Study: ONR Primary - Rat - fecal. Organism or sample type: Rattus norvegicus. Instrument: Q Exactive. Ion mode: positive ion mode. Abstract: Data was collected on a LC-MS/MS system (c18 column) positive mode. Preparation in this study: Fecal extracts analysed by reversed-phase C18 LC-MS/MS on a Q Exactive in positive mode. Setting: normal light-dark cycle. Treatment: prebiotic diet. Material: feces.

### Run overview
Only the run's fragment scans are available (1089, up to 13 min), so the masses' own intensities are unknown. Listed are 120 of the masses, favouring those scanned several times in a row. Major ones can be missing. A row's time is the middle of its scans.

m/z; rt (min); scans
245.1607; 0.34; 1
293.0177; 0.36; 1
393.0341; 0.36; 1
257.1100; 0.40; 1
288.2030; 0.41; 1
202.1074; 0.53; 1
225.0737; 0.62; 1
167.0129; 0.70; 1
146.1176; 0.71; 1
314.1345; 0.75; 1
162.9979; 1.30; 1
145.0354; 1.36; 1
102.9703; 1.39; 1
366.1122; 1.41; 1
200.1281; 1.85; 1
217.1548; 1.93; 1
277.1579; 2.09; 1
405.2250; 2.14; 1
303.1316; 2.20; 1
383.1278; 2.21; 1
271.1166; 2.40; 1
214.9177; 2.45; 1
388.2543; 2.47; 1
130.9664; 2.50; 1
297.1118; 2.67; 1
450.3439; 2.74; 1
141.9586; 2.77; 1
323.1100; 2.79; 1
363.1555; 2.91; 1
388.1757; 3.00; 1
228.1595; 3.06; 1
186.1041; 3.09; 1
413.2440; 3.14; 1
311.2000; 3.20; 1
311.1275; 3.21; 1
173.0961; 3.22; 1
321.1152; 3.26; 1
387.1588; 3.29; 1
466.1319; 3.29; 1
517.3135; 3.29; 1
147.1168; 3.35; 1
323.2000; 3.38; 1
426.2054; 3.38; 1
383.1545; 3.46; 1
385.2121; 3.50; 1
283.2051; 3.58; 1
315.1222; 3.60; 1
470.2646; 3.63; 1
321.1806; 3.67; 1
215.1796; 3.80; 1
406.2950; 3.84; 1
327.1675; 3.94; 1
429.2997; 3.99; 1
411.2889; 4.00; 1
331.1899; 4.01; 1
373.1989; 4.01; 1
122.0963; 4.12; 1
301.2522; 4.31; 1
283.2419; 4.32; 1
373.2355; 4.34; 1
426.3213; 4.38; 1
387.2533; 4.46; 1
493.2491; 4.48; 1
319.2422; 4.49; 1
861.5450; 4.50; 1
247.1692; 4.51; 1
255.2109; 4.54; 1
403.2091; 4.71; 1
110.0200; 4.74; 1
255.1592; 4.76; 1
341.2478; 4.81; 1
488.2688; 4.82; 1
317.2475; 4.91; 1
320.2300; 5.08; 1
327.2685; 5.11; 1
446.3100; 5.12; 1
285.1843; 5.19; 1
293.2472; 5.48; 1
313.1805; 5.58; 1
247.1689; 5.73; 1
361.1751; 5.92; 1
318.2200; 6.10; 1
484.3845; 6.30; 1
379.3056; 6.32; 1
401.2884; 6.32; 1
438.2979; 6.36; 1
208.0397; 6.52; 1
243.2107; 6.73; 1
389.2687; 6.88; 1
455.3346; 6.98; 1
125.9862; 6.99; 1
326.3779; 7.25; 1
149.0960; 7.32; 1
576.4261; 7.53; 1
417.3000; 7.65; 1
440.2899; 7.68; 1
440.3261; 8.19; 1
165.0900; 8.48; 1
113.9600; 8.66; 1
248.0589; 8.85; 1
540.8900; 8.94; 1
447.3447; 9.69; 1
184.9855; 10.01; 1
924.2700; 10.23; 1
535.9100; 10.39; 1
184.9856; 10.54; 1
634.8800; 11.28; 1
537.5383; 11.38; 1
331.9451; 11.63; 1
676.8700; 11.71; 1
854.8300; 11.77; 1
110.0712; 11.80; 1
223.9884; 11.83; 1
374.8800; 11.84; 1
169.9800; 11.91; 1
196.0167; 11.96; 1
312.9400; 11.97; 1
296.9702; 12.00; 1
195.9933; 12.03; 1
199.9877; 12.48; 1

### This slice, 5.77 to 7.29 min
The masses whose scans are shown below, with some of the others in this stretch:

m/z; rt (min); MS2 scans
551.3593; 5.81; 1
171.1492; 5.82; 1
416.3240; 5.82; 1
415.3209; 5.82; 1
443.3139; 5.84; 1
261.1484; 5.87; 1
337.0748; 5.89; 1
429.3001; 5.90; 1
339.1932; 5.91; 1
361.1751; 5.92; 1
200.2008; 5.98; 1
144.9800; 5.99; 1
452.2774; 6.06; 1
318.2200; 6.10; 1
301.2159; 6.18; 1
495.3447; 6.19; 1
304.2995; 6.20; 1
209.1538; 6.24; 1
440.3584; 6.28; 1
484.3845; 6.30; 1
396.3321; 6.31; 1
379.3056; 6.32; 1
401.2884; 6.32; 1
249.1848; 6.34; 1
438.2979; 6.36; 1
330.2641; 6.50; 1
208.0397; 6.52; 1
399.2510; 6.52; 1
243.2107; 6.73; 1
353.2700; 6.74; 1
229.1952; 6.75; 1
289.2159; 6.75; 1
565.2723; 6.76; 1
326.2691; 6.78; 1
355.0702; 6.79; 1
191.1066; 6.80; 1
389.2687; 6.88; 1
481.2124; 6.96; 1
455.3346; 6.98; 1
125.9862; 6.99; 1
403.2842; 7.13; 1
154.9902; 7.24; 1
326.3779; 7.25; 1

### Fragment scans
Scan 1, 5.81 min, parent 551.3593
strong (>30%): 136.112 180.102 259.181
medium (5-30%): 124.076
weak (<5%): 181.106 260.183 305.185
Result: Low-mass fragments fit 136.112 C9H14N+, 124.076 C7H10NO+. Ranked ion formulas (unconfirmed): C32H47N4O4+, score 0.21. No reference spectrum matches.

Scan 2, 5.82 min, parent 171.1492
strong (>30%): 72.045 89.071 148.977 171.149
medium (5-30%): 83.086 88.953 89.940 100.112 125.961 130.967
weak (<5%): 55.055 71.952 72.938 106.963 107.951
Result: Ion C9H19N2O+, likely [M+H]+ of C9H18N2O; structure open. Estimated probability 0.88.
Peaks:
171.149 C9H19N2O+ precursor
100.112 C6H14N+ (loss of C3H5NO)
89.071 C3H9N2O+ (loss of C6H10)
83.086 C6H11+ (loss of C3H8N2O)
72.045 C3H6NO+ (loss of C6H13N)
55.055 C4H7+
Candidates for C9H18N2O [M+H]+, with the chance of each:
3-Cyclohexyl-1,1-dimethylurea, CN(C)C(=O)NC1CCCCC1 (32%)
1-Cyclohexyl-3-ethylurea, CCNC(=O)NC1CCCCC1 (4%)
something else (64%)

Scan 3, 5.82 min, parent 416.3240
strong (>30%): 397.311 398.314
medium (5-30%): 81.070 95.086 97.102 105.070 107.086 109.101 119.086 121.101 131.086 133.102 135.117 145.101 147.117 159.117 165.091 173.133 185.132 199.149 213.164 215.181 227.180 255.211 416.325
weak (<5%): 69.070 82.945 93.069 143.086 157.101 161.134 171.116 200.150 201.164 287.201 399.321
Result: Losses from the precursor: H2O to 398.314. Low-mass fragments fit 173.133 C13H17+, 159.117 C12H15+, 147.117 C11H15+, 145.101 C11H13+, 135.117 C10H15+, 133.102 C10H13+, 131.086 C10H11+, 121.101 C9H13+, 119.086 C9H11+, 109.101 C8H13+, 107.086 C8H11+, 105.070 C8H9+, 97.102 C7H13+, 95.086 C7H11+, 81.070 C6H9+. No confident formula. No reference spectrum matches.

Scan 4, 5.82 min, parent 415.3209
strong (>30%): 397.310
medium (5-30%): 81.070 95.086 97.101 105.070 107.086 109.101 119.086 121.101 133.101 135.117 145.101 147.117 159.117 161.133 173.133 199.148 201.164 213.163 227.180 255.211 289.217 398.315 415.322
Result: C27H46O5, seen as [M+H-2H2O]+. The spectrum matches trihydroxycholestanoic acid, CC(CCCC(C)C1CCC2C3C(O)CC4CC(O)CCC4(C)C3CC(O)C12C)C(=O)O (MSI level 2).
Peaks:
415.322 C27H43O3+ precursor
397.310 C27H41O2+ (loss of H2O)
289.217 C19H29O2+
255.211 C19H27+
227.180 C17H23+
213.163 C16H21+
201.164 C15H21+
199.148 C15H19+
173.133 C13H17+
161.133 C12H17+
159.117 C12H15+
147.117 C11H15+
145.101 C11H13+
135.117 C10H15+
133.101 C10H13+
121.101 C9H13+
119.086 C9H11+
109.101 C8H13+
107.086 C8H11+
105.070 C8H9+
95.086 C7H11+

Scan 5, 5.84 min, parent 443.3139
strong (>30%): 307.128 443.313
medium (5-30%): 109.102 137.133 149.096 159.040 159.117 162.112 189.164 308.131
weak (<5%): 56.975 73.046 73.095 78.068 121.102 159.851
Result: Low-mass fragments fit 159.117 C12H15+, 149.096 C10H13O+, 137.133 C10H17+, 109.102 C8H13+. No confident formula. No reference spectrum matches.

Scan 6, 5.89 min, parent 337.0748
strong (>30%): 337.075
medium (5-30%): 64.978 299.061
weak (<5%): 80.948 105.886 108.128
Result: Likely siloxane background ion. A better scan would help confirm this. Estimated probability 0.93.

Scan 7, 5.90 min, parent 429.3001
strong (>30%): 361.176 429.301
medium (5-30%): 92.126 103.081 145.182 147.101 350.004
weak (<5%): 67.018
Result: Composition C27H41O4+; not identified further. A better scan would help confirm this.

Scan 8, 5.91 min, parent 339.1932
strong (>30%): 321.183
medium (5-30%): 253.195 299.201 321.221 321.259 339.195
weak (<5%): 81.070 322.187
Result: Ion C20H28NaO3+, likely [M+Na]+ of C20H28O3; structure open. Estimated probability 0.90.
Peaks:
339.195 C20H28NaO3+ precursor
321.183 C20H26NaO2+ (loss of H2O)
299.201 C20H27O2+ (loss of HNaO)
253.195 C19H25+ (loss of CH3NaO3)
Candidates for C20H28O3 [M+Na]+, with the chance of each:
CC(C)(O)c1ccc2c(c1)CCC1C(C)(C(=O)O)CCCC21C (46%)
CC(C)c1ccc2c(c1)C(O)CC1C(C)(C(=O)O)CCCC21C (10%)
something else (44%)

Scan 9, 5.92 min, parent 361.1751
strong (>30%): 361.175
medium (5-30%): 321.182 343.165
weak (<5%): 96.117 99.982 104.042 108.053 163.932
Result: Elutes with scan 8, and the two masses fit one molecule, C20H28O3, as [M+Na]+ there and [M+2Na-H]+ here. Going by this scan only: Losses from the precursor: H2O to 343.165. Ranked ion formulas (unconfirmed): C19H25N2O5+, score 0.68. Top candidate: [M+H]+ of C19H24N2O5. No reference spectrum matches.

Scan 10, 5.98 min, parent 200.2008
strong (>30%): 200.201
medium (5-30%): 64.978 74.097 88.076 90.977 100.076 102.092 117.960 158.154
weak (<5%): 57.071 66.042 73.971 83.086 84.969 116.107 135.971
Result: Ion C12H26NO+, likely [M+H]+ of C12H25NO; structure open. Estimated probability 0.96.
Peaks:
200.201 C12H26NO+ precursor
158.154 C9H20NO+ (loss of C3H6)
116.107 C6H14NO+ (loss of C6H12)
102.092 C5H12NO+ (loss of C7H14)
100.076 C5H10NO+
88.076 C4H10NO+
83.086 C6H11+
74.097 C4H12N+
57.071 C4H9+
Candidates for C12H25NO [M+H]+, with the chance of each:
N,N-diethyloctanamide, CCCCCCCC(=O)N(CC)CC (34%)
N-methyl-N-propyloctanamide, CCCCCCCC(=O)N(C)CCC (8%)
Dodecanamide, CCCCCCCCCCCC(N)=O (3%)
something else (55%)

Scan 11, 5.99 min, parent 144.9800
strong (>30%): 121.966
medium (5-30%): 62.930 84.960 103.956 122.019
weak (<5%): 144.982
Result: Likely inorganic or metal-containing ion. Estimated probability 0.80.

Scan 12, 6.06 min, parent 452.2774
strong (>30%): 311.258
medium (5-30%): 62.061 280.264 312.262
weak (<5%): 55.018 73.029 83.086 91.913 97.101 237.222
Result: Fragments are those of a lysophosphatidylethanolamine. Mass fits LPE 16:1, C21H42NO7P, as [M+H]+. Double-bond position and branching are not determined.
Peaks:
311.258 C19H35O3+
280.264 C18H34NO+
237.222 C16H29O+
73.029 C3H5O2+
62.061 C2H8NO+

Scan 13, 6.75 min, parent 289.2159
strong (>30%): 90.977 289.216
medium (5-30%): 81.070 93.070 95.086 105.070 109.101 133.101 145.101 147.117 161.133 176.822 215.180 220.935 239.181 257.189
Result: Composition C19H29O2+; not identified further.

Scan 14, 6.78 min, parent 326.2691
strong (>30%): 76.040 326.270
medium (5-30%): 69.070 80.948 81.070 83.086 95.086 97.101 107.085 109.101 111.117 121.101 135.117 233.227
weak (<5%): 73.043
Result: Likely the lipid FA 17:1 amide of glycine (C19H35NO3, [M+H]+). Estimated probability 0.74.
Peaks:
326.270 C19H36NO3+ precursor
233.227 C17H29+ (loss of C2H7NO3)
135.117 C10H15+
121.101 C9H13+
111.117 C8H15+
109.101 C8H13+
107.085 C8H11+
97.101 C7H13+
95.086 C7H11+
83.086 C6H11+
81.070 C6H9+
76.040 C2H6NO2+
69.070 C5H9+

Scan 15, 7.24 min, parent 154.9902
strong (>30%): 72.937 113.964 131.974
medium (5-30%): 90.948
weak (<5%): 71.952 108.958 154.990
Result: Likely inorganic or metal-containing ion. Estimated probability 0.80.

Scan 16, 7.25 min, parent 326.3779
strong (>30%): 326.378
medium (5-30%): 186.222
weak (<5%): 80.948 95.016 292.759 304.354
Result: [M]+ of C22H48N; a weak lead is Didecyl-dimethylammonium, CCCCCCCCCC[N+](C)(C)CCCCCCCCCC or something close to it. Estimated probability 0.66. Likely class: Organonitrogen compounds.
Peaks:
326.378 C22H48N+ precursor
186.222 C12H28N+

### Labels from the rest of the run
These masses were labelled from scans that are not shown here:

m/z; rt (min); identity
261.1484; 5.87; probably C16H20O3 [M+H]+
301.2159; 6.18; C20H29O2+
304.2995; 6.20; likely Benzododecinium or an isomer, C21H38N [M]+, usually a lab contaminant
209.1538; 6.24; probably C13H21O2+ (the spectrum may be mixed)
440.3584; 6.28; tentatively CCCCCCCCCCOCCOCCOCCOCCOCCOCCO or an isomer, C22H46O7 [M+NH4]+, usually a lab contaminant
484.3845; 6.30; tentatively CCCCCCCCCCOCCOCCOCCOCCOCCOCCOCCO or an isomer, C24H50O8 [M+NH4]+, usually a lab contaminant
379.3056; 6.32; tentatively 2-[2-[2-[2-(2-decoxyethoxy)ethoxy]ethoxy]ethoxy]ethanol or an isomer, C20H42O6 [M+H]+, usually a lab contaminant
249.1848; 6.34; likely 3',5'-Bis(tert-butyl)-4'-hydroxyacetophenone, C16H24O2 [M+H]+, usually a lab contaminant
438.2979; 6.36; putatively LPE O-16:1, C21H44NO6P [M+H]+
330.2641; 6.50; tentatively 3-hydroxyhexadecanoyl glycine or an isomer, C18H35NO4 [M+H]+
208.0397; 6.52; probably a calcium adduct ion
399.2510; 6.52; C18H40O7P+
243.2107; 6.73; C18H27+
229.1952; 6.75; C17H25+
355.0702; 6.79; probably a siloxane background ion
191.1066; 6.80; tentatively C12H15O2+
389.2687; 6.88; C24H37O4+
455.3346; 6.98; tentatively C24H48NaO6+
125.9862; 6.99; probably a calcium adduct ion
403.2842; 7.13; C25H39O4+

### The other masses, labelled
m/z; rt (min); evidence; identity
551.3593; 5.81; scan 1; no label
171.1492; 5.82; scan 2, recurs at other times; probably C9H18N2O [M+H]+ (perhaps background, or a peak's tail)
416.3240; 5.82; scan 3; no label
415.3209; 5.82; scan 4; putatively trihydroxycholestanoic acid, C27H46O5 [M+H-2H2O]+
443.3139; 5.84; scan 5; no label
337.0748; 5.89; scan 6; probably a siloxane background ion
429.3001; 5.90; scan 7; probably C27H41O4+
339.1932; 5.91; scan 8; probably C20H28O3 [M+Na]+
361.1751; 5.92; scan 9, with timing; probably [M+2Na-H]+ of the molecule that gives 339.1932 (C20H28O3)
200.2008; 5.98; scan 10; probably C12H25NO [M+H]+
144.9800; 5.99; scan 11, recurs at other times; probably an inorganic or metal-containing ion (perhaps background, or a peak's tail)
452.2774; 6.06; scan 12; LPE 16:1, C21H42NO7P [M+H]+
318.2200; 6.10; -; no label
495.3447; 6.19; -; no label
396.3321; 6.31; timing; probably [M+NH4]+ of the molecule that gives 379.3056 (C20H42O6), usually a lab contaminant
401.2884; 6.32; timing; probably [M+Na]+ of the molecule that gives 379.3056 (C20H42O6), usually a lab contaminant
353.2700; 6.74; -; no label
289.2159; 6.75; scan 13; probably C19H29O2+
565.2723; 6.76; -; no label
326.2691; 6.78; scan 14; likely FA 17:1 amide of glycine, C19H35NO3 [M+H]+
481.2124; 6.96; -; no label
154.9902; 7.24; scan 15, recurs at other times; probably an inorganic or metal-containing ion (perhaps background, or a peak's tail)
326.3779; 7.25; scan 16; tentatively Didecyl-dimethylammonium or an isomer, C22H48N [M]+, usually a lab contaminant

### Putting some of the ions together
- At 5.91 min, 2 masses probably come from one molecule, C20H28O3: 339.1932 [M+Na]+ and 361.1751 [M+2Na-H]+.
- At 6.32 min, 3 masses probably come from one molecule, tentatively 2-[2-[2-[2-(2-decoxyethoxy)ethoxy]ethoxy]ethoxy]ethanol or an isomer (C20H42O6), usually a lab contaminant: 379.3056 [M+H]+, 401.2884 [M+Na]+ and 396.3321 [M+NH4]+.